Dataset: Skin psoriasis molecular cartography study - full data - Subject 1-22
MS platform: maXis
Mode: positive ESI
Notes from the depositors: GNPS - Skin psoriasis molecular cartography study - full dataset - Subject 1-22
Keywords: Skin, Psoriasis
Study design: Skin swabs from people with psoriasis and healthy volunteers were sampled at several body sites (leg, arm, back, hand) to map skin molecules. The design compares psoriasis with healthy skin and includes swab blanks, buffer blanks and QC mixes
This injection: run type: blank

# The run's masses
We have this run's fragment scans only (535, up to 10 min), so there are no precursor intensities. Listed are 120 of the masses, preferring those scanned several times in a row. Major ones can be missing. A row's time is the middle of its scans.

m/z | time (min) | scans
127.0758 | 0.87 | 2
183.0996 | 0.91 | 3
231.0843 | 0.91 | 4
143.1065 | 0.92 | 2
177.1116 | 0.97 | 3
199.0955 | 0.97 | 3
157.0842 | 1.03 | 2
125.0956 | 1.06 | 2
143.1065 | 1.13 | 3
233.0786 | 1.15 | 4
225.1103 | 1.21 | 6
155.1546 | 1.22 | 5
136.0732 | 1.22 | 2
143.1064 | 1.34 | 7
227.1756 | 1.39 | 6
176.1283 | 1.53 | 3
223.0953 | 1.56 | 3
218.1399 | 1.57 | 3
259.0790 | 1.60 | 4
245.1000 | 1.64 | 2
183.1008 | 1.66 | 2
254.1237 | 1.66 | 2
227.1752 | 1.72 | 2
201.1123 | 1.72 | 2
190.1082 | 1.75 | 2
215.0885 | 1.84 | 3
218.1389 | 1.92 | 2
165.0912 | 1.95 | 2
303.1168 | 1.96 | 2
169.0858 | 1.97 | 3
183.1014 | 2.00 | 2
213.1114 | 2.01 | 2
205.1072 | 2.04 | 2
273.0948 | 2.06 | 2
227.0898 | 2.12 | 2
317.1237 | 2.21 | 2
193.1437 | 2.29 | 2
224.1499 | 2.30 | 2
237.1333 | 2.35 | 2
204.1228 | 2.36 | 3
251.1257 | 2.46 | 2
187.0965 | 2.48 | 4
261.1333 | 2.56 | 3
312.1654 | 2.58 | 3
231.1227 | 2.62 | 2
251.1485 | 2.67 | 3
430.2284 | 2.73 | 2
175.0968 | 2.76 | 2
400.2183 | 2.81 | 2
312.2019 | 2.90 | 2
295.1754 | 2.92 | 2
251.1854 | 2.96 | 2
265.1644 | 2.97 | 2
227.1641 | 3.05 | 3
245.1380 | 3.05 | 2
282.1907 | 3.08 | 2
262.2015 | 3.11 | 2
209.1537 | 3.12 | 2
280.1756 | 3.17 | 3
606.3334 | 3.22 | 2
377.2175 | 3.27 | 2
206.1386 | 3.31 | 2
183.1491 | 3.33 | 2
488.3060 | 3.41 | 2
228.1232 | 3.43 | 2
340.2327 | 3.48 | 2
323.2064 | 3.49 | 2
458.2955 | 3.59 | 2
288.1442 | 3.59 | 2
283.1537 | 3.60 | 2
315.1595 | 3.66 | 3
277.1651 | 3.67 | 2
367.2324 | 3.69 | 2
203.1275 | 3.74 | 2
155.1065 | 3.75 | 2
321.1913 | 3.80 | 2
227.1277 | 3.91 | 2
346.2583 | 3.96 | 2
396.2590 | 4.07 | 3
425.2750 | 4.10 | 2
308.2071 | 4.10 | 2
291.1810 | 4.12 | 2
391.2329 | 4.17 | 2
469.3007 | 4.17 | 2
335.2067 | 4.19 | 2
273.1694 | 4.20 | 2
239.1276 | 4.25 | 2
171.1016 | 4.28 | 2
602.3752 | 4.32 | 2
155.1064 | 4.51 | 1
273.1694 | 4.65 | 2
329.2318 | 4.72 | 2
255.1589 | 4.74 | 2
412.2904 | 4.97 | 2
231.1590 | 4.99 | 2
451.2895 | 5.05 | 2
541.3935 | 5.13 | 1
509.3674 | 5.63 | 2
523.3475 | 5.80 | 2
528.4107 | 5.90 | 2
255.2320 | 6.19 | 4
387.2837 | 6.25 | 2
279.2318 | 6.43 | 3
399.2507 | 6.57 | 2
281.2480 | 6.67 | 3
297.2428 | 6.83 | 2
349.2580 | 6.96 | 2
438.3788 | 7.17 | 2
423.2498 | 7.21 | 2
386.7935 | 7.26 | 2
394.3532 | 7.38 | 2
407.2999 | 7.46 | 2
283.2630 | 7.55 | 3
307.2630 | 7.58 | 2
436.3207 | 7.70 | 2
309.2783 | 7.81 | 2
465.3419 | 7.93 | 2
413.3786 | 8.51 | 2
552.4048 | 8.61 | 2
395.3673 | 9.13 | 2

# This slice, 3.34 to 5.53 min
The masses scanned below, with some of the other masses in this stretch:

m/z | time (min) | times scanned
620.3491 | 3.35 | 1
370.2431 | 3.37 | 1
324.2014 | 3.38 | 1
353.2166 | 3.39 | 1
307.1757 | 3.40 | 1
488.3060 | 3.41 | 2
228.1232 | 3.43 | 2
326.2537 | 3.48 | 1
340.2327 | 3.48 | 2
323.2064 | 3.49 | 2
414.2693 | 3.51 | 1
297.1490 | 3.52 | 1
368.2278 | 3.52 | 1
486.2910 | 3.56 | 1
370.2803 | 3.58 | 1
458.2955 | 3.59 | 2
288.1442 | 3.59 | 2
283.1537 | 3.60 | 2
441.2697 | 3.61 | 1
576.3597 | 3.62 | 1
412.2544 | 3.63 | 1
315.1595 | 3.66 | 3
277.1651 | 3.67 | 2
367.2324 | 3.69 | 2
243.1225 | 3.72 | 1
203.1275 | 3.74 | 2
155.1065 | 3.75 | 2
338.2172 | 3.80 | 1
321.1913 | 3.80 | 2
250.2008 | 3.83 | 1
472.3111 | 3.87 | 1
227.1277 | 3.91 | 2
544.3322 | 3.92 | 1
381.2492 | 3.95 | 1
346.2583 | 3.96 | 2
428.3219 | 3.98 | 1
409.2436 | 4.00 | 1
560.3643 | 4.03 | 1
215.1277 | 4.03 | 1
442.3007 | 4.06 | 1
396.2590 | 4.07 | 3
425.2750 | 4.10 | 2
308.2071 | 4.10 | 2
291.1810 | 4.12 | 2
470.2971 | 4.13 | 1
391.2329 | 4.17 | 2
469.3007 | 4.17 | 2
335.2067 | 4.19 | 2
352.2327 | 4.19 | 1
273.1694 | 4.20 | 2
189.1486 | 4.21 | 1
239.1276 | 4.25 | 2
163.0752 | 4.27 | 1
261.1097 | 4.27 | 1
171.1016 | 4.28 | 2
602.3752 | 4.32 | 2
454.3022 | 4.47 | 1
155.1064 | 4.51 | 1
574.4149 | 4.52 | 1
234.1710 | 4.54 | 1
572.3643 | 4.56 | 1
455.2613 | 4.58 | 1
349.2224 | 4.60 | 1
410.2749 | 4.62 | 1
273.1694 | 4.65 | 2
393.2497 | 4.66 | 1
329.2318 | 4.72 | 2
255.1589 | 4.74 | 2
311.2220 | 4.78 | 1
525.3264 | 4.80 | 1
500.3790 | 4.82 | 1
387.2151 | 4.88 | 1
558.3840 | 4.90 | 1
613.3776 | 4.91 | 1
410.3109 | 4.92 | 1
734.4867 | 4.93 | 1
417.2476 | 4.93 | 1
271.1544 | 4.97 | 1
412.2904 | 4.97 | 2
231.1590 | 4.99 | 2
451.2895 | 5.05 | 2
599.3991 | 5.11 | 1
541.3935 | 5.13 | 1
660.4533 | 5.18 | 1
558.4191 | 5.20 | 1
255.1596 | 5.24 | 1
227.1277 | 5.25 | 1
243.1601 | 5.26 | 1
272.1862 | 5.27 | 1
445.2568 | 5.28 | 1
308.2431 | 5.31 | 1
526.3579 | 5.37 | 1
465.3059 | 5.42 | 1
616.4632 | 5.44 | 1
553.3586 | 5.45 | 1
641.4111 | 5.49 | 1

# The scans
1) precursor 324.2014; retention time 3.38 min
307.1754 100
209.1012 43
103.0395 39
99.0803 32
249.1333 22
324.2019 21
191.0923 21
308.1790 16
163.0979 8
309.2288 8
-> Likely formula C14H26O7 ([M+NH4]+, ion C14H30NO7+). Confidence 0.97.
Chance of each structure for C14H26O7 [M+NH4]+:
- C=CCOCC(C)OCCOCCOCCOCC(=O)O (in silico): 0.14
- not listed: 0.86
Annotated peaks:
- 99.0803 C6H11O+
- 103.0395 C4H7O3+
- 191.0923 C8H15O5+
- 209.1012 C8H17O6+
- 249.1333 C11H21O6+
- 307.1754 C14H27O7+
- 324.2019 precursor

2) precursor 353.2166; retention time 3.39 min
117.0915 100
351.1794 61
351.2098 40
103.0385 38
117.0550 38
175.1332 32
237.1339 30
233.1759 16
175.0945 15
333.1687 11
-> The ion is C16H33O8+. Another ion of the same compound would help confirm this. Confidence 0.91.
Annotated peaks:
- 103.0385 C4H7O3+
- 117.0550 C5H9O3+
- 117.0915 C6H13O2+
- 175.1332 C9H19O3+
- 233.1759 C12H25O4+
- 237.1339 C10H21O6+

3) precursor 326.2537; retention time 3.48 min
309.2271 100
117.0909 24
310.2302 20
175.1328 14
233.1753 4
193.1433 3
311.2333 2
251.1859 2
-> Likely formula C15H32O6 ([M+NH4]+, ion C15H36NO6+). Confidence 0.99. Likely class: Organooxygen compounds.
Chance of each structure for C15H32O6 [M+NH4]+:
- OCCCOCCCOCCCOCCCOCCCO: 0.35
- PPG (5), CC(O)COC(C)COC(C)COC(C)COC(C)CO: 0.14
- CC(O)COCC(C)OC(C)COCC(C)OC(C)CO: 0.05
- not listed: 0.46
Annotated peaks:
- 117.0909 C6H13O2+
- 175.1328 C9H19O3+
- 233.1753 C12H25O4+
- 309.2271 C15H33O6+

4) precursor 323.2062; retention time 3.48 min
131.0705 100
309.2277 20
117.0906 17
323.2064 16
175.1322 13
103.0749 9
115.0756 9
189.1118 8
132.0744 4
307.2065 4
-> Likely formula C15H30O7 ([M+H]+, ion C15H31O7+). Confidence 0.96.
Chance of each structure for C15H30O7 [M+H]+:
- CC(O)COC(C)COC(C)COC(C)COC(C)C(=O)O (in silico): 0.15
- CC(O)COC(C)COC(C)COC(C)COCCC(=O)O: 0.03
- not listed: 0.82
Annotated peaks:
- 103.0749 C5H11O2+
- 115.0756 C6H11O2+
- 117.0906 C6H13O2+
- 131.0705 C6H11O3+
- 175.1322 C9H19O3+
- 189.1118 C9H17O4+
- 323.2064 precursor

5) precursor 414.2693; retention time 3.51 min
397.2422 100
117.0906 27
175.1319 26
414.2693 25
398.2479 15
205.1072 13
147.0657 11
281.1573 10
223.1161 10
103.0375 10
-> Likely formula C18H36O9 ([M+NH4]+, ion C18H40NO9+). Confidence 0.95.
Annotated peaks:
- 117.0906 C6H13O2+
- 147.0657 C6H11O4+
- 175.1319 C9H19O3+
- 205.1072 C9H17O5+
- 223.1161 C9H19O6+
- 281.1573 C12H25O7+
- 397.2422 C18H37O9+
- 414.2693 precursor

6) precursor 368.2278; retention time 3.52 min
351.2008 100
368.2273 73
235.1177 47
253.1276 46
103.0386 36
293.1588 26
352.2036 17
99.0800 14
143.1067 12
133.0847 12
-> Likely formula C16H30O8 ([M+NH4]+, ion C16H34NO8+). Confidence 0.93.
Annotated peaks:
- 99.0800 C6H11O+
- 103.0386 C4H7O3+
- 133.0847 C6H13O3+
- 143.1067 C8H15O2+
- 235.1177 C10H19O6+
- 253.1276 C10H21O7+
- 293.1588 C13H25O7+
- 351.2008 C16H31O8+
- 368.2273 precursor

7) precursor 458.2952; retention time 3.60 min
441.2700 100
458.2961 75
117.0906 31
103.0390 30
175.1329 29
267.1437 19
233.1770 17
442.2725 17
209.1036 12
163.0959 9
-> Likely formula C20H40O10 ([M+NH4]+, ion C20H44NO10+). Confidence 0.97.
Annotated peaks:
- 103.0390 C4H7O3+
- 117.0906 C6H13O2+
- 163.0959 C7H15O4+
- 175.1329 C9H19O3+
- 209.1036 C11H15NO3+•
- 233.1770 C15H23NO+•
- 267.1437 C11H23O7+
- 441.2700 C20H41O10+
- 458.2961 precursor

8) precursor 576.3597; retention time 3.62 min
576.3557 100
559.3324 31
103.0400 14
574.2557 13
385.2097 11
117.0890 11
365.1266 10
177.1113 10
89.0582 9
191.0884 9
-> Mass differences fit NH3 to 559.3324.

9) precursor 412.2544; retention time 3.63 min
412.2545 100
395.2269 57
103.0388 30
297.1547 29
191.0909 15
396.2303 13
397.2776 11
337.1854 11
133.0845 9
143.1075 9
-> Likely formula C18H34O9 ([M+NH4]+, ion C18H38NO9+). Confidence 0.93.
Annotated peaks:
- 103.0388 C4H7O3+
- 143.1075 C8H15O2+
- 191.0909 C8H15O5+
- 297.1547 C12H25O8+
- 337.1854 C15H29O8+
- 395.2269 C18H35O9+
- 412.2545 precursor

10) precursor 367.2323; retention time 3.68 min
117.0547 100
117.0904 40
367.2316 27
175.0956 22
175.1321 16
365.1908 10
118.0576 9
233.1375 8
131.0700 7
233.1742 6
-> Likely formula C17H34O8 ([M+H]+, ion C17H35O8+). Confidence 0.98.
Chance of each structure for C17H34O8 [M+H]+:
- CC(CO)OCC(C)OCC(C)OCC(C)OCC(C)OCC(=O)O (in silico): 0.09
- CC(O)COC(C)COC(C)COC(C)COC(C)COCC(=O)O (in silico): 0.07
- not listed: 0.84
Annotated peaks:
- 117.0547 C5H9O3+
- 117.0904 C6H13O2+
- 131.0700 C6H11O3+
- 175.0956 C8H15O4+
- 175.1321 C9H19O3+
- 233.1375 C11H21O5+
- 233.1742 C12H25O4+
- 367.2316 precursor

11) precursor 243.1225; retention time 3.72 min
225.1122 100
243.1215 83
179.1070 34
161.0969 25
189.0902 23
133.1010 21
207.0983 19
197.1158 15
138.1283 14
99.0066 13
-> The ion is C12H19O5+. Confidence 1.00.
Annotated peaks:
- 99.0066 C4H3O3+
- 133.1010 C10H13+
- 161.0969 C11H13O+
- 179.1070 C11H15O2+
- 189.0902 C12H13O2+
- 197.1158 C11H17O3+
- 225.1122 C12H17O4+
- 243.1215 precursor

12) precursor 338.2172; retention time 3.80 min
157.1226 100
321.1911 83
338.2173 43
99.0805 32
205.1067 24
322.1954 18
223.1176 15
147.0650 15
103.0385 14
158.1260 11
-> Likely formula C15H28O7 ([M+NH4]+, ion C15H32NO7+). Confidence 0.98.
Annotated peaks:
- 99.0805 C6H11O+
- 103.0385 C4H7O3+
- 147.0650 C6H11O4+
- 157.1226 C9H17O2+
- 205.1067 C9H17O5+
- 223.1176 C9H19O6+
- 321.1911 C15H29O7+
- 338.2173 precursor

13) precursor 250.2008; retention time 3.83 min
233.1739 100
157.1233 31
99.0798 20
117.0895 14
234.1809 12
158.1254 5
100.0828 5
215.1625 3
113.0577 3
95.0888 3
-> Likely formula C12H24O4 ([M+NH4]+, ion C12H28NO4+). Confidence 0.94.
Annotated peaks:
- 99.0798 C6H11O+
- 157.1233 C9H17O2+
- 233.1739 C12H25O4+

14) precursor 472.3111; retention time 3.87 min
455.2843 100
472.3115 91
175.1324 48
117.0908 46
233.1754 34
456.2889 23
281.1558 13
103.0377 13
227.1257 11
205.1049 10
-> Likely formula C21H42O10 ([M+NH4]+, ion C21H46NO10+). Confidence 0.96.
Annotated peaks:
- 103.0377 C4H7O3+
- 117.0908 C6H13O2+
- 175.1324 C9H19O3+
- 233.1754 C12H25O4+
- 455.2843 C21H43O10+
- 472.3115 precursor

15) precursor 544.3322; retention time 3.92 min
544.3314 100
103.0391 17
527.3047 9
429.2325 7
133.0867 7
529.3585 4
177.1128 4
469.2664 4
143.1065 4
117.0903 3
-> Likely formula C24H46O12 ([M+NH4]+, ion C24H50NO12+). Confidence 0.92.
Annotated peaks:
- 103.0391 C4H7O3+
- 117.0903 C6H13O2+
- 133.0867 C6H13O3+
- 143.1065 C8H15O2+
- 177.1128 C8H17O4+
- 429.2325 C18H37O11+
- 527.3047 C24H47O12+
- 544.3314 precursor

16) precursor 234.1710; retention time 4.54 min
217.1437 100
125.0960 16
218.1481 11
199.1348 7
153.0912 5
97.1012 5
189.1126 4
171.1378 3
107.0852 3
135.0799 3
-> [M+NH4]+ of C11H20O4; best candidate, uncertain: azelaic acid monoethyl ester, CCOC(=O)CCCCCCCC(=O)O. Confidence 0.68.
Chance of each structure for C11H20O4 [M+NH4]+:
- azelaic acid monoethyl ester, CCOC(=O)CCCCCCCC(=O)O: 0.68
- not listed: 0.32
Annotated peaks:
- 97.1012 C7H13+
- 125.0960 C8H13O+
- 153.0912 C9H13O2+
- 189.1126 C9H17O4+
- 217.1437 C11H21O4+

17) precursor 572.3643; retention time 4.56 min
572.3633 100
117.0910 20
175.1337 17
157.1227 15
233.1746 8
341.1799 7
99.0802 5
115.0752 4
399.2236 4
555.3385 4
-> Mass differences fit NH3 to 555.3385. Low-mass fragments fit 157.1227 C9H17O2+.

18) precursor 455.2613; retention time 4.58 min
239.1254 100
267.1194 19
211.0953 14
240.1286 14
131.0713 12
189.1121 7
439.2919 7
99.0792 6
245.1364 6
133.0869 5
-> Appears at about the same time as scan 16, and together they fit one molecule, C11H20O4, as [M+NH4]+ there and [2M+Na]+ here. The ion is then C22H40NaO8+.
Annotated peaks:
- 99.0792 C6H11O+
- 131.0713 C6H11O3+
- 133.0869 C6H13O3+
- 189.1121 C9H17O4+
- 239.1254 C11H20NaO4+
- 267.1194 C12H20NaO5+

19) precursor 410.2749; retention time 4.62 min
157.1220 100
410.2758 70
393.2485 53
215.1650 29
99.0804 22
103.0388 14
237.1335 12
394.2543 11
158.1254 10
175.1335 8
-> Likely formula C19H36O8 ([M+NH4]+, ion C19H40NO8+). Confidence 0.97.
Annotated peaks:
- 99.0804 C6H11O+
- 103.0388 C4H7O3+
- 157.1220 C9H17O2+
- 175.1335 C9H19O3+
- 215.1650 C12H23O3+
- 237.1335 C10H21O6+
- 393.2485 C19H37O8+
- 410.2758 precursor

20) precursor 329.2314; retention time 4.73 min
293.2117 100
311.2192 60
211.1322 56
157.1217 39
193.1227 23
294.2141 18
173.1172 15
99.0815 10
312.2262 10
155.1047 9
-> Likely formula C18H32O5 ([M+H]+, ion C18H33O5+). Confidence 0.83.
Annotated peaks:
- 99.0815 C6H11O+
- 157.1217 C9H17O2+
- 173.1172 C9H17O3+
- 211.1322 C12H19O3+
- 293.2117 C18H29O3+
- 311.2192 C18H31O4+

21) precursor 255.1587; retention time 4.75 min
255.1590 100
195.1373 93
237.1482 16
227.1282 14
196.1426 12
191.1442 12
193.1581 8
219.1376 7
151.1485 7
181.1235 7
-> Tentative composition C14H23O4+. Confidence 0.83.
Annotated peaks:
- 151.1485 C11H19+
- 181.1235 C11H17O2+
- 191.1442 C13H19O+
- 193.1581 C13H21O+
- 195.1373 C12H19O2+
- 219.1376 C14H19O2+
- 227.1282 C12H19O4+
- 237.1482 C14H21O3+
- 255.1590 precursor

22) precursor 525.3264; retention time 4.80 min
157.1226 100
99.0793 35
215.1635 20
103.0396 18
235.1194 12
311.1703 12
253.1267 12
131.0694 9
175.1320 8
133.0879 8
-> Likely formula C25H48O11 ([M+H]+, ion C25H49O11+). Confidence 0.95.
Annotated peaks:
- 99.0793 C6H11O+
- 103.0396 C4H7O3+
- 131.0694 C6H11O3+
- 157.1226 C9H17O2+
- 175.1320 C9H19O3+
- 215.1635 C12H23O3+
- 253.1267 C10H21O7+
- 311.1703 C13H27O8+

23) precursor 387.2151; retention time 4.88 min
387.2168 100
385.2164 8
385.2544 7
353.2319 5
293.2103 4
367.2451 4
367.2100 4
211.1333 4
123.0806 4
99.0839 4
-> Mass differences fit HF to 367.2100.

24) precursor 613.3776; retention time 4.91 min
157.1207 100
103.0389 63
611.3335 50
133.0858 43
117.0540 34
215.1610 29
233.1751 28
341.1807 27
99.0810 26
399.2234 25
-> Tentative composition C29H57O13+. A better scan would help confirm this.

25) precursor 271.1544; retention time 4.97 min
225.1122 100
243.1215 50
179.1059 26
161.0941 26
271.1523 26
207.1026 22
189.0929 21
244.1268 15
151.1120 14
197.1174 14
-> Likely formula C14H22O5 ([M+H]+, ion C14H23O5+). Confidence 0.91.
Annotated peaks:
- 151.1120 C10H15O+
- 179.1059 C11H15O2+
- 197.1174 C11H17O3+
- 207.1026 C12H15O3+
- 225.1122 C12H17O4+
- 243.1215 C12H19O5+
- 271.1523 precursor

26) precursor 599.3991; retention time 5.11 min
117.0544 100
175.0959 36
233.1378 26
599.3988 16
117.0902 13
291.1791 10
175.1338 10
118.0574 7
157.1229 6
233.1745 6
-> Level 3: related to the [M+H]+ ion of PPG (9), CC(O)COC(C)COC(C)COC(C)COC(C)COC(C)COC(C)COC(C)COC(C)CO, with +C2H2O2 (+58.0055 Da). 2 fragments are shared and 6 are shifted. Formula C29H58O12, [M+H]+. The link is tentative.
Annotated peaks:
- 117.0544 C5H9O3+
- 117.0902 C6H13O2+
- 175.0959 C8H15O4+
- 175.1338 C9H19O3+
- 233.1378 C11H21O5+
- 233.1745 C12H25O4+
- 291.1791 C14H27O6+
- 599.3988 precursor

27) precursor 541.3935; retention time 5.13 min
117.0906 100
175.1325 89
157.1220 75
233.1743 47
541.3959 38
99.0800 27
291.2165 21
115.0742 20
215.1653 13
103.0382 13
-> [M+H]+ of C27H56O10, probably PPG (9), CC(O)COC(C)COC(C)COC(C)COC(C)COC(C)COC(C)COC(C)COC(C)CO. Confidence 0.77. Likely class: Organooxygen compounds.
Chance of each structure for C27H56O10 [M+H]+:
- PPG (9), CC(O)COC(C)COC(C)COC(C)COC(C)COC(C)COC(C)COC(C)COC(C)CO: 0.77
- not listed: 0.23
Annotated peaks:
- 99.0800 C6H11O+
- 103.0382 C4H7O3+
- 115.0742 C6H11O2+
- 117.0906 C6H13O2+
- 157.1220 C9H17O2+
- 175.1325 C9H19O3+
- 215.1653 C12H23O3+
- 233.1743 C12H25O4+
- 291.2165 C15H31O5+
- 541.3959 precursor

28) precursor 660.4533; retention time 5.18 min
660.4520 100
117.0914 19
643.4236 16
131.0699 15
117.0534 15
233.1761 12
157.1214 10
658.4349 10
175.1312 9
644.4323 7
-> The ion is C31H66NO13+. Confidence 0.93.
Annotated peaks:
- 117.0534 C5H9O3+
- 117.0914 C6H13O2+
- 131.0699 C6H11O3+
- 157.1214 C9H17O2+
- 233.1761 C12H25O4+
- 643.4236 C31H63O13+
- 660.4520 precursor

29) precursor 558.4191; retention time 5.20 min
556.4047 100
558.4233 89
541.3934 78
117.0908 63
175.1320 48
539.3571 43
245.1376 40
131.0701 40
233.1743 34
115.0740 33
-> Appears at about the same time as scan 27, and together they fit one molecule, C27H56O10, as [M+H]+ there and [M+NH4]+ here. That would make the ion C27H60NO10+.
Annotated peaks:
- 117.0908 C6H13O2+
- 131.0701 C6H11O3+
- 175.1320 C9H19O3+
- 233.1743 C12H25O4+
- 245.1376 C12H21O5+
- 541.3934 C27H57O10+
- 558.4233 precursor

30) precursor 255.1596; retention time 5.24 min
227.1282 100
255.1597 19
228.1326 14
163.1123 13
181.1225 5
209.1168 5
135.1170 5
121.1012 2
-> Likely formula C14H22O4 ([M+H]+, ion C14H23O4+). A better scan would help confirm this. Confidence 0.79.
Annotated peaks:
- 135.1170 C10H15+
- 163.1123 C11H15O+
- 181.1225 C11H17O2+
- 209.1168 C12H17O3+
- 227.1282 C12H19O4+
- 255.1597 precursor

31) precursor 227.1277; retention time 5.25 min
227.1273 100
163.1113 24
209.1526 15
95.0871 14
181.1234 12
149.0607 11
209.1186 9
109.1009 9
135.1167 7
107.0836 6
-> The ion is C12H19O4+. Confidence 0.99.
Annotated peaks:
- 109.1009 C8H13+
- 135.1167 C10H15+
- 149.0607 C9H9O2+
- 163.1113 C11H15O+
- 181.1234 C11H17O2+
- 209.1186 C12H17O3+
- 227.1273 precursor

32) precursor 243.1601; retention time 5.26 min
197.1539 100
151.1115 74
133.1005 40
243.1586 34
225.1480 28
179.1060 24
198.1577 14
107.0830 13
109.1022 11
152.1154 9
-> Likely formula C13H22O4 ([M+H]+, ion C13H23O4+). Confidence 0.81.
Chance of each structure for C13H22O4 [M+H]+:
- 2-(1-ethoxy-1-oxopropan-2-yl)oct-2-enoic acid, CCCCCC=C(C(=O)O)C(C)C(=O)OCC: 0.19
- not listed: 0.81
Annotated peaks:
- 109.1022 C8H13+
- 133.1005 C10H13+
- 151.1115 C10H15O+
- 179.1060 C11H15O2+
- 197.1539 C12H21O2+
- 225.1480 C13H21O3+
- 243.1586 precursor

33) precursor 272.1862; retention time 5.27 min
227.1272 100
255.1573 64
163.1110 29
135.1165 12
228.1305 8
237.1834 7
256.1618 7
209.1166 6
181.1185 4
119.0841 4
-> Comes out with scan 30, and together they fit one molecule, C14H22O4, as [M+H]+ there and [M+NH4]+ here. So this ion is probably C14H26NO4+.
Annotated peaks:
- 135.1165 C10H15+
- 163.1110 C11H15O+
- 209.1166 C12H17O3+
- 227.1272 C12H19O4+
- 255.1573 C14H23O4+

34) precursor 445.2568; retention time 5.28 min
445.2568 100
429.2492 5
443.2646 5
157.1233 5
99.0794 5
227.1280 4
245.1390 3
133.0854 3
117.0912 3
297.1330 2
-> Low-mass fragments fit 157.1233 C9H17O2+.

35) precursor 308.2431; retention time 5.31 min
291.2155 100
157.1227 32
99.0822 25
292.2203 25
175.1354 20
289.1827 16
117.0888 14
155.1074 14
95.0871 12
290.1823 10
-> Tentative composition C15H34NO5+. Confidence 0.61.
Annotated peaks:
- 155.1074 C9H15O2+
- 157.1227 C9H17O2+
- 175.1354 C12H17N+•
- 291.2155 C15H31O5+

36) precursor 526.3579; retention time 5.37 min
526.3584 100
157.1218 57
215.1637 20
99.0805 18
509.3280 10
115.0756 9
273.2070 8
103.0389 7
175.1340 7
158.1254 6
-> Likely formula C25H48O10 ([M+NH4]+, ion C25H52NO10+). Confidence 0.97.
Annotated peaks:
- 99.0805 C6H11O+
- 103.0389 C4H7O3+
- 115.0756 C6H11O2+
- 157.1218 C9H17O2+
- 175.1340 C9H19O3+
- 215.1637 C12H23O3+
- 273.2070 C15H29O4+
- 509.3280 C25H49O10+
- 526.3584 precursor

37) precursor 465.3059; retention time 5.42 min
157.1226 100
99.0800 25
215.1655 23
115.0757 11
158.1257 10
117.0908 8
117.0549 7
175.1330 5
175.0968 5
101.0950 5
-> Likely formula C23H44O9 ([M+H]+, ion C23H45O9+). Confidence 0.76.
Annotated peaks:
- 99.0800 C6H11O+
- 101.0950 C6H13O+
- 115.0757 C6H11O2+
- 117.0549 C5H9O3+
- 117.0908 C6H13O2+
- 157.1226 C9H17O2+
- 175.0968 C8H15O4+
- 175.1330 C9H19O3+
- 215.1655 C12H23O3+

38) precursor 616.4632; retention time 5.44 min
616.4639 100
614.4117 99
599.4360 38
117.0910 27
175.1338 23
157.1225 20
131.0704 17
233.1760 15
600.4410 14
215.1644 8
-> The ion is C30H66NO11+. Confidence 0.97.
Annotated peaks:
- 117.0910 C6H13O2+
- 131.0704 C6H11O3+
- 157.1225 C9H17O2+
- 175.1338 C9H19O3+
- 215.1644 C12H23O3+
- 233.1760 C12H25O4+
- 599.4360 C30H63O11+
- 616.4639 precursor

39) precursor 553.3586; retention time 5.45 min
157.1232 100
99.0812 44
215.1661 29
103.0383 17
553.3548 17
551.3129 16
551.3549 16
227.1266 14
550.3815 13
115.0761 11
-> Likely formula C27H52O11 ([M+H]+, ion C27H53O11+). A better scan would help confirm this. Confidence 0.75.
Annotated peaks:
- 99.0812 C6H11O+
- 103.0383 C4H7O3+
- 115.0761 C6H11O2+
- 157.1232 C9H17O2+
- 227.1266 C12H19O4+
- 553.3548 precursor

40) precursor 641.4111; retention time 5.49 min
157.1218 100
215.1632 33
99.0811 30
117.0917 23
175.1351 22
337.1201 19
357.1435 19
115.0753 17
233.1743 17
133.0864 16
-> Tentative composition C31H61O13+. Confidence 0.83.
Chance of each structure for C31H60O13 [M+H]+:
- CCCCCCC(=O)OCCOCCOCCOCCOCCOCCOCCOCCOCCOCCOC(=O)CCC: 0.05
- CCCCCC(=O)OCCOCCOCCOCCOCC(O)COCCOCCOCCOCCOC(=O)CCCCC: 0.05
- not listed: 0.90
Annotated peaks:
- 99.0811 C6H11O+
- 115.0753 C6H11O2+
- 117.0917 C6H13O2+
- 133.0864 C6H13O3+
- 157.1218 C9H17O2+
- 215.1632 C12H23O3+
- 233.1743 C12H25O4+

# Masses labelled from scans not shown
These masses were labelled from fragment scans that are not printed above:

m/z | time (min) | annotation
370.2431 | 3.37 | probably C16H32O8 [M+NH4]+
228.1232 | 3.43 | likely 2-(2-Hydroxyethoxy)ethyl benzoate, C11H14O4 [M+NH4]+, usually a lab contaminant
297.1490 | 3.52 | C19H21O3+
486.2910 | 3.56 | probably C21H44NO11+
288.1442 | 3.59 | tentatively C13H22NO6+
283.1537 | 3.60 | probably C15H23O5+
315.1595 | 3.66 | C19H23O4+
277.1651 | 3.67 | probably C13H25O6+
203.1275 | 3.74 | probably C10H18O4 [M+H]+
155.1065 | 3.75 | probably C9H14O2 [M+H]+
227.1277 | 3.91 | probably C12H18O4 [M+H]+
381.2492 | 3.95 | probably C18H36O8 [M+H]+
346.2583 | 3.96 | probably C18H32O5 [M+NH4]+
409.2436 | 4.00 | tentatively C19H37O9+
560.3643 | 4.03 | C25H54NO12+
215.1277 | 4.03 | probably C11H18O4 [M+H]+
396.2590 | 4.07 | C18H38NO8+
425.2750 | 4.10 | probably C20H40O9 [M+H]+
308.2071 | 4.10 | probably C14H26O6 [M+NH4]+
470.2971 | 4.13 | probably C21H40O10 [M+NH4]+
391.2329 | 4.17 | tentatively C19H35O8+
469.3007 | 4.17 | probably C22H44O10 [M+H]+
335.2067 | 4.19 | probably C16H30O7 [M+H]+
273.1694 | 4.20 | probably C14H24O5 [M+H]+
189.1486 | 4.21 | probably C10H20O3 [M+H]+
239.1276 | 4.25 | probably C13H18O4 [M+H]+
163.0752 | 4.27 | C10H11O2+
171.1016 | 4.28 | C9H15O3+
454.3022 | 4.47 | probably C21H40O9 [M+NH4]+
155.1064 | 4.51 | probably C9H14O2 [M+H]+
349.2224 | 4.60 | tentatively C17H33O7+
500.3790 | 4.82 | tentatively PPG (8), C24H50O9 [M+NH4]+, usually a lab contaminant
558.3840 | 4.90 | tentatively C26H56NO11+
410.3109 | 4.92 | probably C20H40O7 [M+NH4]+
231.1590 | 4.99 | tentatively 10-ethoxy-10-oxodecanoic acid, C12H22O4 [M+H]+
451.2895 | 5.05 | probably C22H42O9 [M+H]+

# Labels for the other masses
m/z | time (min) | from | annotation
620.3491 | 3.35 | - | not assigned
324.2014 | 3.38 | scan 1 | probably C14H26O7 [M+NH4]+
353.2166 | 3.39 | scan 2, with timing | probably [M+H]+ of the molecule that gives 370.2431 (C16H32O8)
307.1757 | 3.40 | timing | probably [M+H]+ of the molecule that gives 324.2014 (C14H26O7)
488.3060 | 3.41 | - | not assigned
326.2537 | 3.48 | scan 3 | probably C15H32O6 [M+NH4]+
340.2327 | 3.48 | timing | probably [M+NH4]+ of the molecule that gives 323.2064 (C15H30O7)
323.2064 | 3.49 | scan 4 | probably C15H30O7 [M+H]+
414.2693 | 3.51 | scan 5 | probably C18H36O9 [M+NH4]+
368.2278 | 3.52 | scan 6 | probably C16H30O8 [M+NH4]+
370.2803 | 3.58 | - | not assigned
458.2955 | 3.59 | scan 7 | probably C20H40O10 [M+NH4]+
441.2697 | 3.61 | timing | probably [M+H]+ of the molecule that gives 458.2955 (C20H40O10)
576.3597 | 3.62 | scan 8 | not assigned
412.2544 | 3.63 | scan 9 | probably C18H34O9 [M+NH4]+
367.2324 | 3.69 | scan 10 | probably C17H34O8 [M+H]+
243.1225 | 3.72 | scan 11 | C12H19O5+
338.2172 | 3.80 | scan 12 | probably C15H28O7 [M+NH4]+
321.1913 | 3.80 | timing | probably [M+H]+ of the molecule that gives 338.2172 (C15H28O7)
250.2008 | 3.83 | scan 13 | probably C12H24O4 [M+NH4]+
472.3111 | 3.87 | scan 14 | probably C21H42O10 [M+NH4]+
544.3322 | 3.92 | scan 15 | probably C24H46O12 [M+NH4]+
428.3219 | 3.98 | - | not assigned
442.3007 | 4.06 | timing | probably [M+NH4]+ of the molecule that gives 425.2750 (C20H40O9)
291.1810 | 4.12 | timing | probably [M+H]+ of the molecule that gives 308.2071 (C14H26O6)
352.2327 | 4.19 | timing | probably [M+NH4]+ of the molecule that gives 335.2067 (C16H30O7)
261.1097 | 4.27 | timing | probably [M+Na]+ of the molecule that gives 239.1276 (C13H18O4)
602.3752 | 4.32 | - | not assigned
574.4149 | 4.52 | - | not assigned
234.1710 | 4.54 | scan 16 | tentatively azelaic acid monoethyl ester, C11H20O4 [M+NH4]+
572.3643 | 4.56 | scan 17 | not assigned
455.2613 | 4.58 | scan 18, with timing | probably [2M+Na]+ of the molecule that gives 234.1710 (tentatively azelaic acid monoethyl ester)
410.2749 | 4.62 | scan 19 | probably C19H36O8 [M+NH4]+
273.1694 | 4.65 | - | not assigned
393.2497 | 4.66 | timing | probably [M+H]+ of the molecule that gives 410.2749 (C19H36O8)
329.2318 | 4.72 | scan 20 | probably C18H32O5 [M+H]+
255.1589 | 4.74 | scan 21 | tentatively C14H23O4+
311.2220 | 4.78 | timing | probably [M+H-H2O]+ of the molecule that gives 329.2318 (C18H32O5)
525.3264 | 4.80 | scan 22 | probably C25H48O11 [M+H]+
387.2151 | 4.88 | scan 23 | not assigned
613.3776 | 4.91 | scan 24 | tentatively C29H57O13+
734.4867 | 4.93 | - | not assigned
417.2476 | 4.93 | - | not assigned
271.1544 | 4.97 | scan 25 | probably C14H22O5 [M+H]+
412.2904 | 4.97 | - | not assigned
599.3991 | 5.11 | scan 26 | probably C29H58O12 [M+H]+
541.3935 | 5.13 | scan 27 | likely PPG (9), C27H56O10 [M+H]+, usually a lab contaminant
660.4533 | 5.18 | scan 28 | C31H66NO13+
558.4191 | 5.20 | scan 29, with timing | probably [M+NH4]+ of the molecule that gives 541.3935 (likely PPG (9)), usually a lab contaminant
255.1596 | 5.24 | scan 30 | probably C14H22O4 [M+H]+
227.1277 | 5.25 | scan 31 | C12H19O4+
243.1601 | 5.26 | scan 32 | probably C13H22O4 [M+H]+
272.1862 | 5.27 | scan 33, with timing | probably [M+NH4]+ of the molecule that gives 255.1596 (C14H22O4)
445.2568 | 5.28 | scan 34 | not assigned
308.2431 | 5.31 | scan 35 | tentatively C15H34NO5+
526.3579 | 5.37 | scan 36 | probably C25H48O10 [M+NH4]+
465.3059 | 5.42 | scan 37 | probably C23H44O9 [M+H]+
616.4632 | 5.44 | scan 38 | C30H66NO11+
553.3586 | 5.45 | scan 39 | probably C27H52O11 [M+H]+
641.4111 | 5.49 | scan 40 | tentatively C31H61O13+

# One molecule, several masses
- At 3.37 min, 2 masses probably come from one molecule, C16H32O8: 370.2431 [M+NH4]+ and 353.2166 [M+H]+.
- At 3.38 min, 2 masses probably come from one molecule, C14H26O7: 324.2014 [M+NH4]+ and 307.1757 [M+H]+.
- At 3.49 min, 2 masses probably come from one molecule, C15H30O7: 323.2064 [M+H]+ and 340.2327 [M+NH4]+.
- At 3.59 min, 2 masses probably come from one molecule, C20H40O10: 458.2955 [M+NH4]+ and 441.2697 [M+H]+.
- At 3.80 min, 2 masses probably come from one molecule, C15H28O7: 338.2172 [M+NH4]+ and 321.1913 [M+H]+.
- At 4.10 min, 2 masses probably come from one molecule, C20H40O9: 425.2750 [M+H]+ and 442.3007 [M+NH4]+.
- At 4.10 min, 2 masses probably come from one molecule, C14H26O6: 308.2071 [M+NH4]+ and 291.1810 [M+H]+.
- At 4.19 min, 2 masses probably come from one molecule, C16H30O7: 335.2067 [M+H]+ and 352.2327 [M+NH4]+.
- At 4.25 min, 2 masses probably come from one molecule, C13H18O4: 239.1276 [M+H]+ and 261.1097 [M+Na]+.
- At 4.54 min, 2 masses probably come from one molecule, tentatively azelaic acid monoethyl ester (C11H20O4): 234.1710 [M+NH4]+ and 455.2613 [2M+Na]+.
- At 4.62 min, 2 masses probably come from one molecule, C19H36O8: 410.2749 [M+NH4]+ and 393.2497 [M+H]+.
- At 4.72 min, 2 masses probably come from one molecule, C18H32O5: 329.2318 [M+H]+ and 311.2220 [M+H-H2O]+.
- At 5.13 min, 2 masses probably come from one molecule, likely PPG (9) (C27H56O10), usually a lab contaminant: 541.3935 [M+H]+ and 558.4191 [M+NH4]+.
- At 5.24 min, 2 masses probably come from one molecule, C14H22O4: 255.1596 [M+H]+ and 272.1862 [M+NH4]+.